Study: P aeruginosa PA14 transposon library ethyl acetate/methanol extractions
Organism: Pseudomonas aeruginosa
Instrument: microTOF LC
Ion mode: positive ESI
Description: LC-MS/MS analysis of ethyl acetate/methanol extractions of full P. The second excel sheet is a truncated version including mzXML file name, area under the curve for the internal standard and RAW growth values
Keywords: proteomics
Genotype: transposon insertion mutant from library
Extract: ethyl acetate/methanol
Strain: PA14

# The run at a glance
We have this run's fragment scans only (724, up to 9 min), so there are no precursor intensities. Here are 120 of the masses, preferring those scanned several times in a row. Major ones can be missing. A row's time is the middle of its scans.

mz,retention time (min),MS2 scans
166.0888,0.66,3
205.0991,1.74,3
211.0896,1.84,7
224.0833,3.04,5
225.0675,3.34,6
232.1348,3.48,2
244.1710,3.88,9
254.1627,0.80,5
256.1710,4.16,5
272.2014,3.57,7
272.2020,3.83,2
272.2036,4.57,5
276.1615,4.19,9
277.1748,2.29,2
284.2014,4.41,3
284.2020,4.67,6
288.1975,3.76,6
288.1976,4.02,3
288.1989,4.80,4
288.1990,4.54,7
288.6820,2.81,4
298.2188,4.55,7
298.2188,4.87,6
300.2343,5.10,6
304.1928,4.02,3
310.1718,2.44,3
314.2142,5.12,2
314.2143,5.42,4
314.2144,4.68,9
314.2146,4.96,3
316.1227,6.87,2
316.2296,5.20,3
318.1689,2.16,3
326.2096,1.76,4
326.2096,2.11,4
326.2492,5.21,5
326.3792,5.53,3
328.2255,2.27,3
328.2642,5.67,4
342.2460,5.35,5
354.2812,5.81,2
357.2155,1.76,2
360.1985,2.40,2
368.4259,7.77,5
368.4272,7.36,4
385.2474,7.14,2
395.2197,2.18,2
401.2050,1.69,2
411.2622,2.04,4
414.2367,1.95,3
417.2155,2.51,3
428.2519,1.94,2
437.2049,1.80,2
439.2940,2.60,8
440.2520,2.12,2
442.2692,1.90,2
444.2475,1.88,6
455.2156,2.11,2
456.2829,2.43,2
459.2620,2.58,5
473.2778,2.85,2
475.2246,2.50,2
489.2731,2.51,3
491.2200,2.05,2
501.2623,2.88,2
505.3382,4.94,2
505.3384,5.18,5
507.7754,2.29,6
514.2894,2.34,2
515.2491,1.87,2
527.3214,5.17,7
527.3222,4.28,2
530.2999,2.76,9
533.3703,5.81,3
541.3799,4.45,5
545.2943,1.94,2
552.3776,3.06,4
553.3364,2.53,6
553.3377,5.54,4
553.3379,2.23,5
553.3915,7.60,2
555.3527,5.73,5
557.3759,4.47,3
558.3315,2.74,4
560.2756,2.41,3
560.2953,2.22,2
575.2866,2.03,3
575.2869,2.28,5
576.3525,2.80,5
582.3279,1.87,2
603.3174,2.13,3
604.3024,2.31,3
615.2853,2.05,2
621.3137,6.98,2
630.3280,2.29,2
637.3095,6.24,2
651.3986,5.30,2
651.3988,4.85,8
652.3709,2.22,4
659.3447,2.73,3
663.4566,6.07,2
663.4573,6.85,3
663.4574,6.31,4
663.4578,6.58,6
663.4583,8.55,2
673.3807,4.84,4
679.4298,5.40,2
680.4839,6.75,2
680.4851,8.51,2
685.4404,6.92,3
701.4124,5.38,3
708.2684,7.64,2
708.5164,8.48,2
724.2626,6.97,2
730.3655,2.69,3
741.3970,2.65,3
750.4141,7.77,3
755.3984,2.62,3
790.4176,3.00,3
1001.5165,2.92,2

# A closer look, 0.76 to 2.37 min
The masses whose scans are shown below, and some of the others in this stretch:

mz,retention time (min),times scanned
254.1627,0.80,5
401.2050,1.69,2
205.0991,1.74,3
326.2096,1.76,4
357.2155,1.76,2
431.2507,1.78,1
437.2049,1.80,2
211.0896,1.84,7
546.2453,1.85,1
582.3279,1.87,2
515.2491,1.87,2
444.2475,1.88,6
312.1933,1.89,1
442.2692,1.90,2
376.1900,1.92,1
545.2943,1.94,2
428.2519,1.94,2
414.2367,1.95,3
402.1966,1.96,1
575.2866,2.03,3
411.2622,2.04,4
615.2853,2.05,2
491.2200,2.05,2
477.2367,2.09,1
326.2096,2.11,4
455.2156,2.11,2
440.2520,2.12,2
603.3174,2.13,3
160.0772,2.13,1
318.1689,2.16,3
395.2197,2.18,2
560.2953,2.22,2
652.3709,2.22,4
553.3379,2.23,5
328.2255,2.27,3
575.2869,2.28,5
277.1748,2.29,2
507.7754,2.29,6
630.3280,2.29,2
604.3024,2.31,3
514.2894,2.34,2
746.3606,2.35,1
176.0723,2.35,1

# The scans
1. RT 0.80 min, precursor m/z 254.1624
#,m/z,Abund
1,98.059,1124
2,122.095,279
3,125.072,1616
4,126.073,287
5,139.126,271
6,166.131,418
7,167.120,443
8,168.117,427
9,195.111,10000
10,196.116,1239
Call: Tentatively Verpacamide A, NC(N)=NCCCC1NC(=O)C2CCCN2C1=O or a related isomer (C11H19N5O2, [M+H]+). Class: Carboxylic acids and derivatives.
Annotated peaks: 125.072 = C6H9N2O+ (C5H11N3O lost); 98.059 = C5H8NO+ (C6H12N4O lost)

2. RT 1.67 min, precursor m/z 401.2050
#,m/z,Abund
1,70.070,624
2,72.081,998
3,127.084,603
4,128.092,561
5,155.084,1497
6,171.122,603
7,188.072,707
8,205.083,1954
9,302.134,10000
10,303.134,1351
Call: C17H29N4O7+; most likely C17H28N4O7 as [M+H]+. No structure assigned. Class: Polypeptides. A better scan would help confirm this.
Possible structures for C17H28N4O7 [M+H]+ (probability): 18% CC(C)C(N)C(=O)N1CCCC1C(=O)NCC(=O)NC(CCC(=O)O)C(=O)O (in silico); 82% not listed
Annotated peaks: 303.134 = C16H19N2O4+; 302.134 = C12H20N3O6+ (C5H9NO lost); 205.083 = C7H13N2O5+ (C10H16N2O2 lost); 188.072 = C11H10NO2+; 155.084 = C12H11+; 72.081 = C4H10N+

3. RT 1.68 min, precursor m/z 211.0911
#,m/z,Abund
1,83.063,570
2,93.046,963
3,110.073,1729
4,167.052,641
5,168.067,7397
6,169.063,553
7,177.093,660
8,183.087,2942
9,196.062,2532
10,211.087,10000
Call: Ion formula probably C10H15N2OS+. Another ion of the same compound would help confirm this. Some main peaks are unassigned, so the spectrum may be mixed.

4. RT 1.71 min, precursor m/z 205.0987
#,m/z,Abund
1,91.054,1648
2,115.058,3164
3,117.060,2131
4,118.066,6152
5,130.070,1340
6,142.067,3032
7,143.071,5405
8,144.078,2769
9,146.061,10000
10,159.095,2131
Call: C11H13N2O2+; most likely C11H12N2O2 as [M+H]+. No structure assigned.
Possible structures for C11H12N2O2 [M+H]+ (probability): 20% Tryptophan, NC(Cc1c[nH]c2ccccc12)C(=O)O; 80% not listed
Annotated peaks: 146.061 = C9H8NO+ (C2H5NO lost); 142.067 = C10H8N+ (CH5NO2 lost); 118.066 = C8H8N+ (C3H5NO2 lost); 91.054 = C7H7+ (C4H6N2O2 lost)

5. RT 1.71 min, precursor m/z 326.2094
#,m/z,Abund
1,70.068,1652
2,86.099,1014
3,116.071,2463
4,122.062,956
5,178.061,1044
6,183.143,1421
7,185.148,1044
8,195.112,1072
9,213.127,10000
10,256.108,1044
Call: Ion formula probably C16H28N3O4+.
Possible structures for C16H27N3O4 [M+H]+ (probability): 39% Ile-Pro-Pro, CCC(C)C(N)C(=O)N1CCCC1C(=O)N1CCCC1C(=O)O; 12% Leu-Pro-Pro, CC(C)CC(N)C(=O)N1CCCC1C(=O)N1CCCC1C(=O)O; 49% not listed
Annotated peaks: 213.127 = C15H17O+; 195.112 = C10H15N2O2+ (C6H13NO2 lost); 178.061 = C8H8N3O2+; 116.071 = C5H10NO2+

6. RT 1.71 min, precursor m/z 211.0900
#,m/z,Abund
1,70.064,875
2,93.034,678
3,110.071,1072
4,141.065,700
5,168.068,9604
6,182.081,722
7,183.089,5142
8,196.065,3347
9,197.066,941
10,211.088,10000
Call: [M+H]+ of C13H10N2O, probably Pyocyanin, C[n+]1c2ccccc2nc2c([O-])cccc21.
Possible structures for C13H10N2O [M+H]+ (probability): 86% Pyocyanin, C[n+]1c2ccccc2nc2c([O-])cccc21; 14% not listed
Annotated peaks: 211.088 = C13H11N2O+ precursor; 93.034 = C6H5O+ (C7H6N2 lost)

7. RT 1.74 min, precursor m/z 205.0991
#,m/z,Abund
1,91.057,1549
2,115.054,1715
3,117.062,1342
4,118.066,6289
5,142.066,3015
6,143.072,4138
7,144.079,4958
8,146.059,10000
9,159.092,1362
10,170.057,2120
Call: [M+H]+ of C11H12N2O2, probably Tryptophan, NC(Cc1c[nH]c2ccccc12)C(=O)O. Class: Indoles and derivatives.
Possible structures for C11H12N2O2 [M+H]+ (probability): 71% Tryptophan, NC(Cc1c[nH]c2ccccc12)C(=O)O; 29% not listed
Annotated peaks: 159.092 = C10H11N2+ tryptophan immonium; 146.059 = C9H8NO+ (C2H5NO lost); 144.079 = C10H10N+ (CH3NO2 lost); 142.066 = C10H8N+ (CH5NO2 lost); 118.066 = C8H8N+ (C3H5NO2 lost); 115.054 = C9H7+ (C2H6N2O2 lost)

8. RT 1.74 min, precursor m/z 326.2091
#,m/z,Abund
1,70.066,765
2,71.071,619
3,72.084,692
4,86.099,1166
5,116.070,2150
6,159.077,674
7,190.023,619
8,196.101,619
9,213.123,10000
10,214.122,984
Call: Tentatively Ile-Pro-Pro, CCC(C)C(N)C(=O)N1CCCC1C(=O)N1CCCC1C(=O)O or a related isomer (C16H27N3O4, [M+H]+). Class: Polypeptides.
Possible structures for C16H27N3O4 [M+H]+ (probability): 34% Ile-Pro-Pro, CCC(C)C(N)C(=O)N1CCCC1C(=O)N1CCCC1C(=O)O; 30% Leu-Pro-Pro, CC(C)CC(N)C(=O)N1CCCC1C(=O)N1CCCC1C(=O)O; 36% not listed
Annotated peaks: 214.122 = C14H16NO+; 213.123 = C10H17N2O3+ (C6H11NO lost); 159.077 = C6H11N2O3+ (C10H17NO lost); 116.070 = C5H10NO2+; 70.066 = C4H8N+

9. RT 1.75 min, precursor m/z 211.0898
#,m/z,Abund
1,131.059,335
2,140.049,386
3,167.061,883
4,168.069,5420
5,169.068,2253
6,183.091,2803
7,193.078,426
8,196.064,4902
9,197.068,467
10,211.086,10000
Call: [M+H]+ of C13H10N2O, probably Pyocyanin, C[n+]1c2ccccc2nc2c([O-])cccc21.
Possible structures for C13H10N2O [M+H]+ (probability): 87% Pyocyanin, C[n+]1c2ccccc2nc2c([O-])cccc21; 13% not listed
Annotated peaks: 211.086 = C13H11N2O+ precursor; 193.078 = C13H9N2+ (H2O lost); 183.091 = C12H11N2+ (CO lost); 167.061 = C11H7N2+ (C2H4O lost); 140.049 = C10H6N+ (C3H5NO lost); 131.059 = C8H7N2+ (C5H4O lost)

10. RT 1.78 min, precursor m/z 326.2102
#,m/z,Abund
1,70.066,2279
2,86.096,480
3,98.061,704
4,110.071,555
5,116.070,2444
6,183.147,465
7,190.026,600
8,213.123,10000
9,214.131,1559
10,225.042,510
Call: Tentatively Ile-Pro-Pro, CCC(C)C(N)C(=O)N1CCCC1C(=O)N1CCCC1C(=O)O or a related isomer (C16H27N3O4, [M+H]+). Class: Polypeptides. A better scan would help confirm this.
Possible structures for C16H27N3O4 [M+H]+ (probability): 31% Ile-Pro-Pro, CCC(C)C(N)C(=O)N1CCCC1C(=O)N1CCCC1C(=O)O; 27% Leu-Pro-Pro, CC(C)CC(N)C(=O)N1CCCC1C(=O)N1CCCC1C(=O)O; 42% not listed
Annotated peaks: 213.123 = C10H17N2O3+ (C6H11NO lost); 183.147 = C10H19N2O+ (C6H9NO3 lost); 116.070 = C5H10NO2+; 110.071 = C5H8N3+; 98.061 = C5H8NO+; 86.096 = C5H12N+; 70.066 = C4H8N+

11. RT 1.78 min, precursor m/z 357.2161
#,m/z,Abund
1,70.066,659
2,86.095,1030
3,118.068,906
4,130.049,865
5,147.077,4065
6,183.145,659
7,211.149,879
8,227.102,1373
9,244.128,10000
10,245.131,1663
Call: Tentatively Ile-Pro-Gln, CCC(C)C(N)C(=O)N1CCCC1C(=O)NC(CCC(N)=O)C(=O)O or a related isomer (C16H28N4O5, [M+H]+).
Possible structures for C16H28N4O5 [M+H]+ (probability): 38% Ile-Pro-Gln, CCC(C)C(N)C(=O)N1CCCC1C(=O)NC(CCC(N)=O)C(=O)O; 20% Leu-Pro-Gln, CC(C)CC(N)C(=O)N1CCCC1C(=O)NC(CCC(N)=O)C(=O)O; 42% not listed
Annotated peaks: 244.128 = C10H18N3O4+ (C6H11NO lost); 227.102 = C10H15N2O4+ (C6H14N2O lost); 147.077 = C5H11N2O3+; 130.049 = C5H8NO3+; 86.095 = C5H12N+; 70.066 = C4H8N+

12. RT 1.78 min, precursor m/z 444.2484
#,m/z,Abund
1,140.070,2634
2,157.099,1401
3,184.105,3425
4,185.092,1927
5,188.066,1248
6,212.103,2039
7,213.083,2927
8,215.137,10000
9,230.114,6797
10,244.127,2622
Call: C19H34N5O7+; most likely C19H33N5O7 as [M+H]+. No structure assigned.
Possible structures for C19H33N5O7 [M+H]+ (probability): 14% CC(C)C(NC(=O)C1CCCN1C(=O)C(NC(=O)C(N)CCC(N)=O)C(C)O)C(=O)O (in silico); 3% CC(C)C(NC(=O)C1CCCN1C(=O)C(CCC(N)=O)NC(=O)C(N)C(C)O)C(=O)O (in silico); 83% not listed
Annotated peaks: 230.114 = C9H16N3O4+; 213.083 = C4H13N4O6+; 212.103 = C9H14N3O3+; 188.066 = C6H10N3O4+; 185.092 = C8H13N2O3+; 157.099 = C7H13N2O2+; 140.070 = C7H10NO2+

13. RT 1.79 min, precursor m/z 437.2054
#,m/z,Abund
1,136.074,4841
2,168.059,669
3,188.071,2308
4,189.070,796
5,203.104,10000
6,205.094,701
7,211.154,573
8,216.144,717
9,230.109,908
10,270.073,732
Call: C20H29N4O7+; most likely C20H28N4O7 as [M+H]+. No structure assigned. Class: Polypeptides. A better scan would help confirm this.
Possible structures for C20H28N4O7 [M+H]+ (probability): 9% CC(NC(=O)C(N)Cc1ccc(O)cc1)C(=O)N1CCCC1C(=O)NC(CO)C(=O)O (in silico); 6% CC(N)C(=O)NC(Cc1ccc(O)cc1)C(=O)N1CCCC1C(=O)NC(CO)C(=O)O (in silico); 85% not listed
Annotated peaks: 270.073 = C10H12N3O6+ (C10H17NO lost); 211.154 = C10H19N4O+; 205.094 = C6H13N4O4+; 203.104 = C8H15N2O4+; 189.070 = C15H9+; 188.071 = C11H10NO2+

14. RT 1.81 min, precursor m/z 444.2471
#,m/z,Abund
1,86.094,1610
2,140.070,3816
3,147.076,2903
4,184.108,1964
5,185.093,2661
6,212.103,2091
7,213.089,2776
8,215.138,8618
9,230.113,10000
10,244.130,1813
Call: C19H34N5O7+; most likely C19H33N5O7 as [M+H]+. No structure assigned.
Possible structures for C19H33N5O7 [M+H]+ (probability): 14% CC(C)C(NC(=O)C1CCCN1C(=O)C(NC(=O)C(N)CCC(N)=O)C(C)O)C(=O)O (in silico); 3% CC(C)C(NC(=O)C1CCCN1C(=O)C(CCC(N)=O)NC(=O)C(N)C(C)O)C(=O)O (in silico); 83% not listed
Annotated peaks: 244.130 = C10H18N3O4+; 230.113 = C9H16N3O4+; 215.138 = C10H19N2O3+; 212.103 = C9H14N3O3+; 185.093 = C8H13N2O3+; 184.108 = C8H14N3O2+; 147.076 = C5H11N2O3+; 140.070 = C7H10NO2+

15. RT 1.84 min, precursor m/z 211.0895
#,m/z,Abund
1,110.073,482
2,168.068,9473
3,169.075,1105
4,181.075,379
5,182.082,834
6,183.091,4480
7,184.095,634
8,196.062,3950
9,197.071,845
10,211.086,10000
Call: [M+H]+ of C13H10N2O, probably Pyocyanin, C[n+]1c2ccccc2nc2c([O-])cccc21. Class: Diazanaphthalenes.
Possible structures for C13H10N2O [M+H]+ (probability): 88% Pyocyanin, C[n+]1c2ccccc2nc2c([O-])cccc21; 12% not listed
Annotated peaks: 211.086 = C13H11N2O+ precursor; 197.071 = C12H9N2O+ (CH2 lost); 183.091 = C12H11N2+ (CO lost); 181.075 = C12H9N2+ (CH2O lost); 169.075 = C11H9N2+ (C2H2O lost)

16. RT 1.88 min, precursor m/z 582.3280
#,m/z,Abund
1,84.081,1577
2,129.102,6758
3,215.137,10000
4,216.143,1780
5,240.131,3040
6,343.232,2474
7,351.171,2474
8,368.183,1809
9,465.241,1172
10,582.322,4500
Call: C26H44N7O8+; most likely C26H43N7O8 as [M+H]+. No structure assigned. A better scan would help confirm this.
Annotated peaks: 582.322 = C26H44N7O8+ precursor; 465.241 = C21H33N6O6+ (C5H11NO2 lost); 368.183 = C17H26N3O6+; 240.131 = C6H18N5O5+; 129.102 = C6H13N2O+; 84.081 = C5H10N+

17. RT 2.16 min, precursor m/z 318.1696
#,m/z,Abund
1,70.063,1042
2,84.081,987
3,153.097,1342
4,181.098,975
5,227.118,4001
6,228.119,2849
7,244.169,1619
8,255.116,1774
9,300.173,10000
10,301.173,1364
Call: Ion formula probably C18H24NO4+. A better scan would help confirm this. Some main peaks are unassigned, so the spectrum may be mixed.

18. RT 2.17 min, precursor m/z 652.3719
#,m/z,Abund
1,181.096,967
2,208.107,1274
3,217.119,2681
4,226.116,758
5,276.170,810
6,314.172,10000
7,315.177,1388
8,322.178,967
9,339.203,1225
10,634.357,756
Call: C30H50N7O9+; most likely C30H49N7O9 as [M+H]+. No structure assigned. Class: Polypeptides.
Possible structures for C30H49N7O9 [M+H]+ (probability): 13% CC(C)CC(NC(=O)C1CCCN1C(=O)C(N)CCC(N)=O)C(=O)N1CCCC1C(=O)N1CCCC1C(=O)NC(C(=O)O)C(C)O (in silico); 87% not listed
Annotated peaks: 634.357 = C30H48N7O8+ (H2O lost); 208.107 = C10H14N3O2+; 181.096 = C9H13N2O2+

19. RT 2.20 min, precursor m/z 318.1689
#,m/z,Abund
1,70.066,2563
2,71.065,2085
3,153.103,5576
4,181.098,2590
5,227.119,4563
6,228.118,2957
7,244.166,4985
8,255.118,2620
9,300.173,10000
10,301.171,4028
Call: Ion formula probably C18H24NO4+. A better scan would help confirm this. Some main peaks are unassigned, so the spectrum may be mixed.

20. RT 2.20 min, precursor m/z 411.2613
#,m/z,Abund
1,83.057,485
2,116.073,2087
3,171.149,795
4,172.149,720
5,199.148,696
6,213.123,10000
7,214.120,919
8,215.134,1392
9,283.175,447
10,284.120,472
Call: Tentatively CC(C)C(N)C(=O)NC(C(=O)N1CCCC1C(=O)N1CCCC1C(=O)O)C(C)C or a related isomer (C20H34N4O5, [M+H]+). A better scan would help confirm this.
Annotated peaks: 283.175 = C13H23N4O3+ (C7H12O2 lost); 213.123 = C10H17N2O3+ (C10H18N2O2 lost); 199.148 = C15H19+; 171.149 = C9H19N2O+

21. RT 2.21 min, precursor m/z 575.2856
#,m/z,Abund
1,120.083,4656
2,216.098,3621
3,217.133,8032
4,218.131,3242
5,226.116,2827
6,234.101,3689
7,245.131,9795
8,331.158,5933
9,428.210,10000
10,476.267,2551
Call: Tentatively NC(=O)CCC(NC(=O)C1CCCN1C(=O)C1CCCN1C(=O)C(N)Cc1ccccc1)C(=O)NC(CO)C(=O)O or a related isomer (C27H38N6O8, [M+H]+). A better scan would help confirm this.
Annotated peaks: 217.133 = C13H17N2O+; 216.098 = C8H14N3O4+

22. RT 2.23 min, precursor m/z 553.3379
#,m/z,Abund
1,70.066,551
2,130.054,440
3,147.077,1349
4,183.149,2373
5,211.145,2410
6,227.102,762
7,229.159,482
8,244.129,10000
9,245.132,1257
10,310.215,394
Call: Tentatively CC(C)CC(N)C(=O)N1CCCC1C(=O)NC(C(=O)N1CCCC1C(=O)NC(CCC(N)=O)C(=O)O)C(C)C or a related isomer (C26H44N6O7, [M+H]+).
Annotated peaks: 244.129 = C10H18N3O4+; 229.159 = C16H21O+; 211.145 = C11H19N2O2+; 183.149 = C10H19N2O+; 147.077 = C5H11N2O3+; 70.066 = C4H8N+

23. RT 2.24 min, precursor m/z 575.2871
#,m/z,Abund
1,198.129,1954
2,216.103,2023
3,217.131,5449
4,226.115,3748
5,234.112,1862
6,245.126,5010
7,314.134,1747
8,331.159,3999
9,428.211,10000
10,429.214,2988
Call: Tentatively NC(=O)CCC(NC(=O)C1CCCN1C(=O)C1CCCN1C(=O)C(N)Cc1ccccc1)C(=O)NC(CO)C(=O)O or a related isomer (C27H38N6O8, [M+H]+). A better scan would help confirm this.
Annotated peaks: 234.112 = C13H16NO3+; 226.115 = C5H16N5O5+; 216.103 = C13H14NO2+; 198.129 = C14H16N+

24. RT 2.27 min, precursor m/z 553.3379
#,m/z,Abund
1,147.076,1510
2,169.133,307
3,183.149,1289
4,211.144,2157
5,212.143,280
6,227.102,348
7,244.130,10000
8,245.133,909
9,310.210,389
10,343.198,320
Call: Tentatively CC(C)CC(N)C(=O)N1CCCC1C(=O)NC(C(=O)N1CCCC1C(=O)NC(CCC(N)=O)C(=O)O)C(C)C or a related isomer (C26H44N6O7, [M+H]+).
Annotated peaks: 244.130 = C10H18N3O4+; 211.144 = C11H19N2O2+; 183.149 = C10H19N2O+; 147.076 = C5H11N2O3+

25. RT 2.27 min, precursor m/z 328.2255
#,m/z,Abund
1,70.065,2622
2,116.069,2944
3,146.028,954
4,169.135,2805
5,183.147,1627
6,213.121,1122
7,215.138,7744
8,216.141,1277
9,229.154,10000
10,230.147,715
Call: Ion formula probably C16H30N3O4+. A better scan would help confirm this.
Possible structures for C16H29N3O4 [M+H]+ (probability): 19% Ile-Pro-Val, CCC(C)C(N)C(=O)N1CCCC1C(=O)NC(C(=O)O)C(C)C; 5% Leu-Pro-Val, CC(C)CC(N)C(=O)N1CCCC1C(=O)NC(C(=O)O)C(C)C; 3% CCC(C)C(NC(=O)C1CCCN1C(=O)C(N)C(C)C)C(=O)O; 73% not listed
Annotated peaks: 230.147 = C10H20N3O3+ (C6H10O lost); 229.154 = C11H21N2O3+ (C5H9NO lost); 215.138 = C10H19N2O3+ (C6H11NO lost); 213.121 = C10H17N2O3+ (C6H13NO lost); 169.135 = C9H17N2O+ (C7H13NO3 lost); 116.069 = C5H10NO2+; 70.065 = C4H8N+

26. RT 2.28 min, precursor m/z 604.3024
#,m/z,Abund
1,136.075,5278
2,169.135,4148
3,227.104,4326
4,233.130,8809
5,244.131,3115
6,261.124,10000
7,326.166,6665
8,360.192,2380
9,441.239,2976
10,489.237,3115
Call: Tentatively beta-casochemotide-1, CC(C)C(NC(=O)C1CCCN1C(=O)C(N)Cc1ccc(O)cc1)C(=O)NC(CCC(=O)O)C(=O)N1CCCC1C(=O)O or a related isomer (C29H41N5O9, [M+H]+). A better scan would help confirm this.
Possible structures for C29H41N5O9 [M+H]+ (probability): 37% beta-casochemotide-1, CC(C)C(NC(=O)C1CCCN1C(=O)C(N)Cc1ccc(O)cc1)C(=O)NC(CCC(=O)O)C(=O)N1CCCC1C(=O)O; 63% not listed
Annotated peaks: 489.237 = C24H33N4O7+ (C5H9NO2 lost); 227.104 = C10H15N2O4+; 169.135 = C9H17N2O+; 136.075 = C8H10NO+

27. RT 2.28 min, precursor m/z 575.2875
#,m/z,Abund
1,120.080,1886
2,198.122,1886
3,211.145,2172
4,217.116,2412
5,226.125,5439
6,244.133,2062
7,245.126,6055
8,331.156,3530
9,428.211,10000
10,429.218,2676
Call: Tentatively NC(=O)CCC(NC(=O)C1CCCN1C(=O)C1CCCN1C(=O)C(N)Cc1ccccc1)C(=O)NC(CO)C(=O)O or a related isomer (C27H38N6O8, [M+H]+). Class: Polypeptides. A better scan would help confirm this.
Annotated peaks: 244.133 = C15H18NO2+; 226.125 = C15H16NO+; 211.145 = C11H19N2O2+; 120.080 = C8H10N+

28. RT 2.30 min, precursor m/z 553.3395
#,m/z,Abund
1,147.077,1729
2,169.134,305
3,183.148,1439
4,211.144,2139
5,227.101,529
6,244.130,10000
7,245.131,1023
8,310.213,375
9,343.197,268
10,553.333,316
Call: Tentatively CC(C)CC(N)C(=O)N1CCCC1C(=O)NC(C(=O)N1CCCC1C(=O)NC(CCC(N)=O)C(=O)O)C(C)C or a related isomer (C26H44N6O7, [M+H]+).
Annotated peaks: 553.333 = C26H45N6O7+ precursor; 244.130 = C10H18N3O4+; 211.144 = C11H19N2O2+; 183.148 = C10H19N2O+; 147.077 = C5H11N2O3+

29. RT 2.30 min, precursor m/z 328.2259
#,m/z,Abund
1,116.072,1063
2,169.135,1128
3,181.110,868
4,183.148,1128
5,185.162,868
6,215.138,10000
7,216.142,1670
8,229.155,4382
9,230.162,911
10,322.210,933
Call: C16H30N3O4+; most likely C16H29N3O4 as [M+H]+. No structure assigned. A better scan would help confirm this.
Possible structures for C16H29N3O4 [M+H]+ (probability): 15% Ile-Pro-Val, CCC(C)C(N)C(=O)N1CCCC1C(=O)NC(C(=O)O)C(C)C; 3% Leu-Pro-Val, CC(C)CC(N)C(=O)N1CCCC1C(=O)NC(C(=O)O)C(C)C; 82% not listed
Annotated peaks: 229.155 = C11H21N2O3+ (C5H9NO lost); 215.138 = C10H19N2O3+ (C6H11NO lost); 183.148 = C10H19N2O+ (C6H11NO3 lost); 169.135 = C9H17N2O+ (C7H13NO3 lost); 116.072 = C5H10NO2+

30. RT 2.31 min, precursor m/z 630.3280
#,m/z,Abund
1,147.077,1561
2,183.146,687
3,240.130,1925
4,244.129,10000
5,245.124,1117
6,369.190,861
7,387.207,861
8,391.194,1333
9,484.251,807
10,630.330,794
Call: C30H44N7O8+; most likely C30H43N7O8 as [M+H]+. No structure assigned. A better scan would help confirm this.
Possible structures for C30H43N7O8 [M+H]+ (probability): 13% NCCCCC(NC(=O)C1CCC(=O)N1)C(=O)NC(Cc1ccccc1)C(=O)N1CCCC1C(=O)NC(CCC(N)=O)C(=O)O (in silico); 87% not listed
Annotated peaks: 630.330 = C30H44N7O8+ precursor; 245.124 = C9H17N4O4+; 240.130 = C6H18N5O5+; 147.077 = C5H11N2O3+

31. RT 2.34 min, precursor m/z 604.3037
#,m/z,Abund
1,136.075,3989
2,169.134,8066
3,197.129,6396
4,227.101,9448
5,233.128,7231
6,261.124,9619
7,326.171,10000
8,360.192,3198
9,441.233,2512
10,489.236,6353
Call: Tentatively beta-casochemotide-1, CC(C)C(NC(=O)C1CCCN1C(=O)C(N)Cc1ccc(O)cc1)C(=O)NC(CCC(=O)O)C(=O)N1CCCC1C(=O)O or a related isomer (C29H41N5O9, [M+H]+). A better scan would help confirm this.
Possible structures for C29H41N5O9 [M+H]+ (probability): 37% beta-casochemotide-1, CC(C)C(NC(=O)C1CCCN1C(=O)C(N)Cc1ccc(O)cc1)C(=O)NC(CCC(=O)O)C(=O)N1CCCC1C(=O)O; 63% not listed
Annotated peaks: 489.236 = C24H33N4O7+ (C5H9NO2 lost); 326.171 = C15H24N3O5+; 233.128 = C13H17N2O2+; 227.101 = C10H15N2O4+; 197.129 = C10H17N2O2+; 169.134 = C9H17N2O+; 136.075 = C8H10NO+

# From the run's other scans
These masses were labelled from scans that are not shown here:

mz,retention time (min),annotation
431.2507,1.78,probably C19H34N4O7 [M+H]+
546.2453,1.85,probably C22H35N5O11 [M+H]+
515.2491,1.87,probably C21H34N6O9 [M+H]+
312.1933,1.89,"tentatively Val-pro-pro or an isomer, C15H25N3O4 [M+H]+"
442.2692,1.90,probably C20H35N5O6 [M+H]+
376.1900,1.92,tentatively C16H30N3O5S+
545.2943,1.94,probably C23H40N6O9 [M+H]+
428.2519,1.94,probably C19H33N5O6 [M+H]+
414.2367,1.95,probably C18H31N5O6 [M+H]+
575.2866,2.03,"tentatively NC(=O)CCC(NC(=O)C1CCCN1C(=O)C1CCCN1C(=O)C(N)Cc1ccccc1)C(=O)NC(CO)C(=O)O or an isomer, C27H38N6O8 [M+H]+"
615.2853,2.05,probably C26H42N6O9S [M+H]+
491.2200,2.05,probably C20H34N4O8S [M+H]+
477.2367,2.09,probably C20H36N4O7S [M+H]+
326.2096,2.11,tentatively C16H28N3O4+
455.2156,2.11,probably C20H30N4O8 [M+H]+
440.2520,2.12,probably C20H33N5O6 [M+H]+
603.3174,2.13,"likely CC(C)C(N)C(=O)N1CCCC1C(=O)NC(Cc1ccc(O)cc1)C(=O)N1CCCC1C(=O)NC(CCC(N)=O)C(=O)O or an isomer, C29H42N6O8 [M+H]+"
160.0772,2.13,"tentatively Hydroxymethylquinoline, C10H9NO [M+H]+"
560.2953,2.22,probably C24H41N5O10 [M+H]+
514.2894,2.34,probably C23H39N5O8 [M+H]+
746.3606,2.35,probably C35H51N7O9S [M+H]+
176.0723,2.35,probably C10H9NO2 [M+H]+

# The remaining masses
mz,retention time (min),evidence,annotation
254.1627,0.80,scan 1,"tentatively Verpacamide A or an isomer, C11H19N5O2 [M+H]+"
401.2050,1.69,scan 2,probably C17H28N4O7 [M+H]+
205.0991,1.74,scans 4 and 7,"likely Tryptophan, C11H12N2O2 [M+H]+"
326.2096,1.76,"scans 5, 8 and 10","tentatively Ile-Pro-Pro or an isomer, C16H27N3O4 [M+H]+"
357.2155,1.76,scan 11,"tentatively Ile-Pro-Gln or an isomer, C16H28N4O5 [M+H]+"
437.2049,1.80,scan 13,probably C20H28N4O7 [M+H]+
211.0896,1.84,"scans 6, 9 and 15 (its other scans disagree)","likely Pyocyanin, C13H10N2O [M+H]+"
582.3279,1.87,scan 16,probably C26H43N7O8 [M+H]+
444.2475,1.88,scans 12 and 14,probably C19H33N5O7 [M+H]+
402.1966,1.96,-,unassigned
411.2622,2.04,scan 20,"tentatively CC(C)C(N)C(=O)NC(C(=O)N1CCCC1C(=O)N1CCCC1C(=O)O)C(C)C or an isomer, C20H34N4O5 [M+H]+"
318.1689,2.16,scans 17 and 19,tentatively C18H24NO4+ (the spectrum may be mixed)
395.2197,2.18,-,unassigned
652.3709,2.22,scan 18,probably C30H49N7O9 [M+H]+
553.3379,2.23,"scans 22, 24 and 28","tentatively CC(C)CC(N)C(=O)N1CCCC1C(=O)NC(C(=O)N1CCCC1C(=O)NC(CCC(N)=O)C(=O)O)C(C)C or an isomer, C26H44N6O7 [M+H]+"
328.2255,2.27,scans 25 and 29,probably C16H29N3O4 [M+H]+
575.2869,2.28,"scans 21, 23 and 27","tentatively NC(=O)CCC(NC(=O)C1CCCN1C(=O)C1CCCN1C(=O)C(N)Cc1ccccc1)C(=O)NC(CO)C(=O)O or an isomer, C27H38N6O8 [M+H]+"
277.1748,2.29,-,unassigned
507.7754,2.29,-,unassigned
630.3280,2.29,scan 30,probably C30H43N7O8 [M+H]+
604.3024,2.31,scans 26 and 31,"tentatively beta-casochemotide-1 or an isomer, C29H41N5O9 [M+H]+"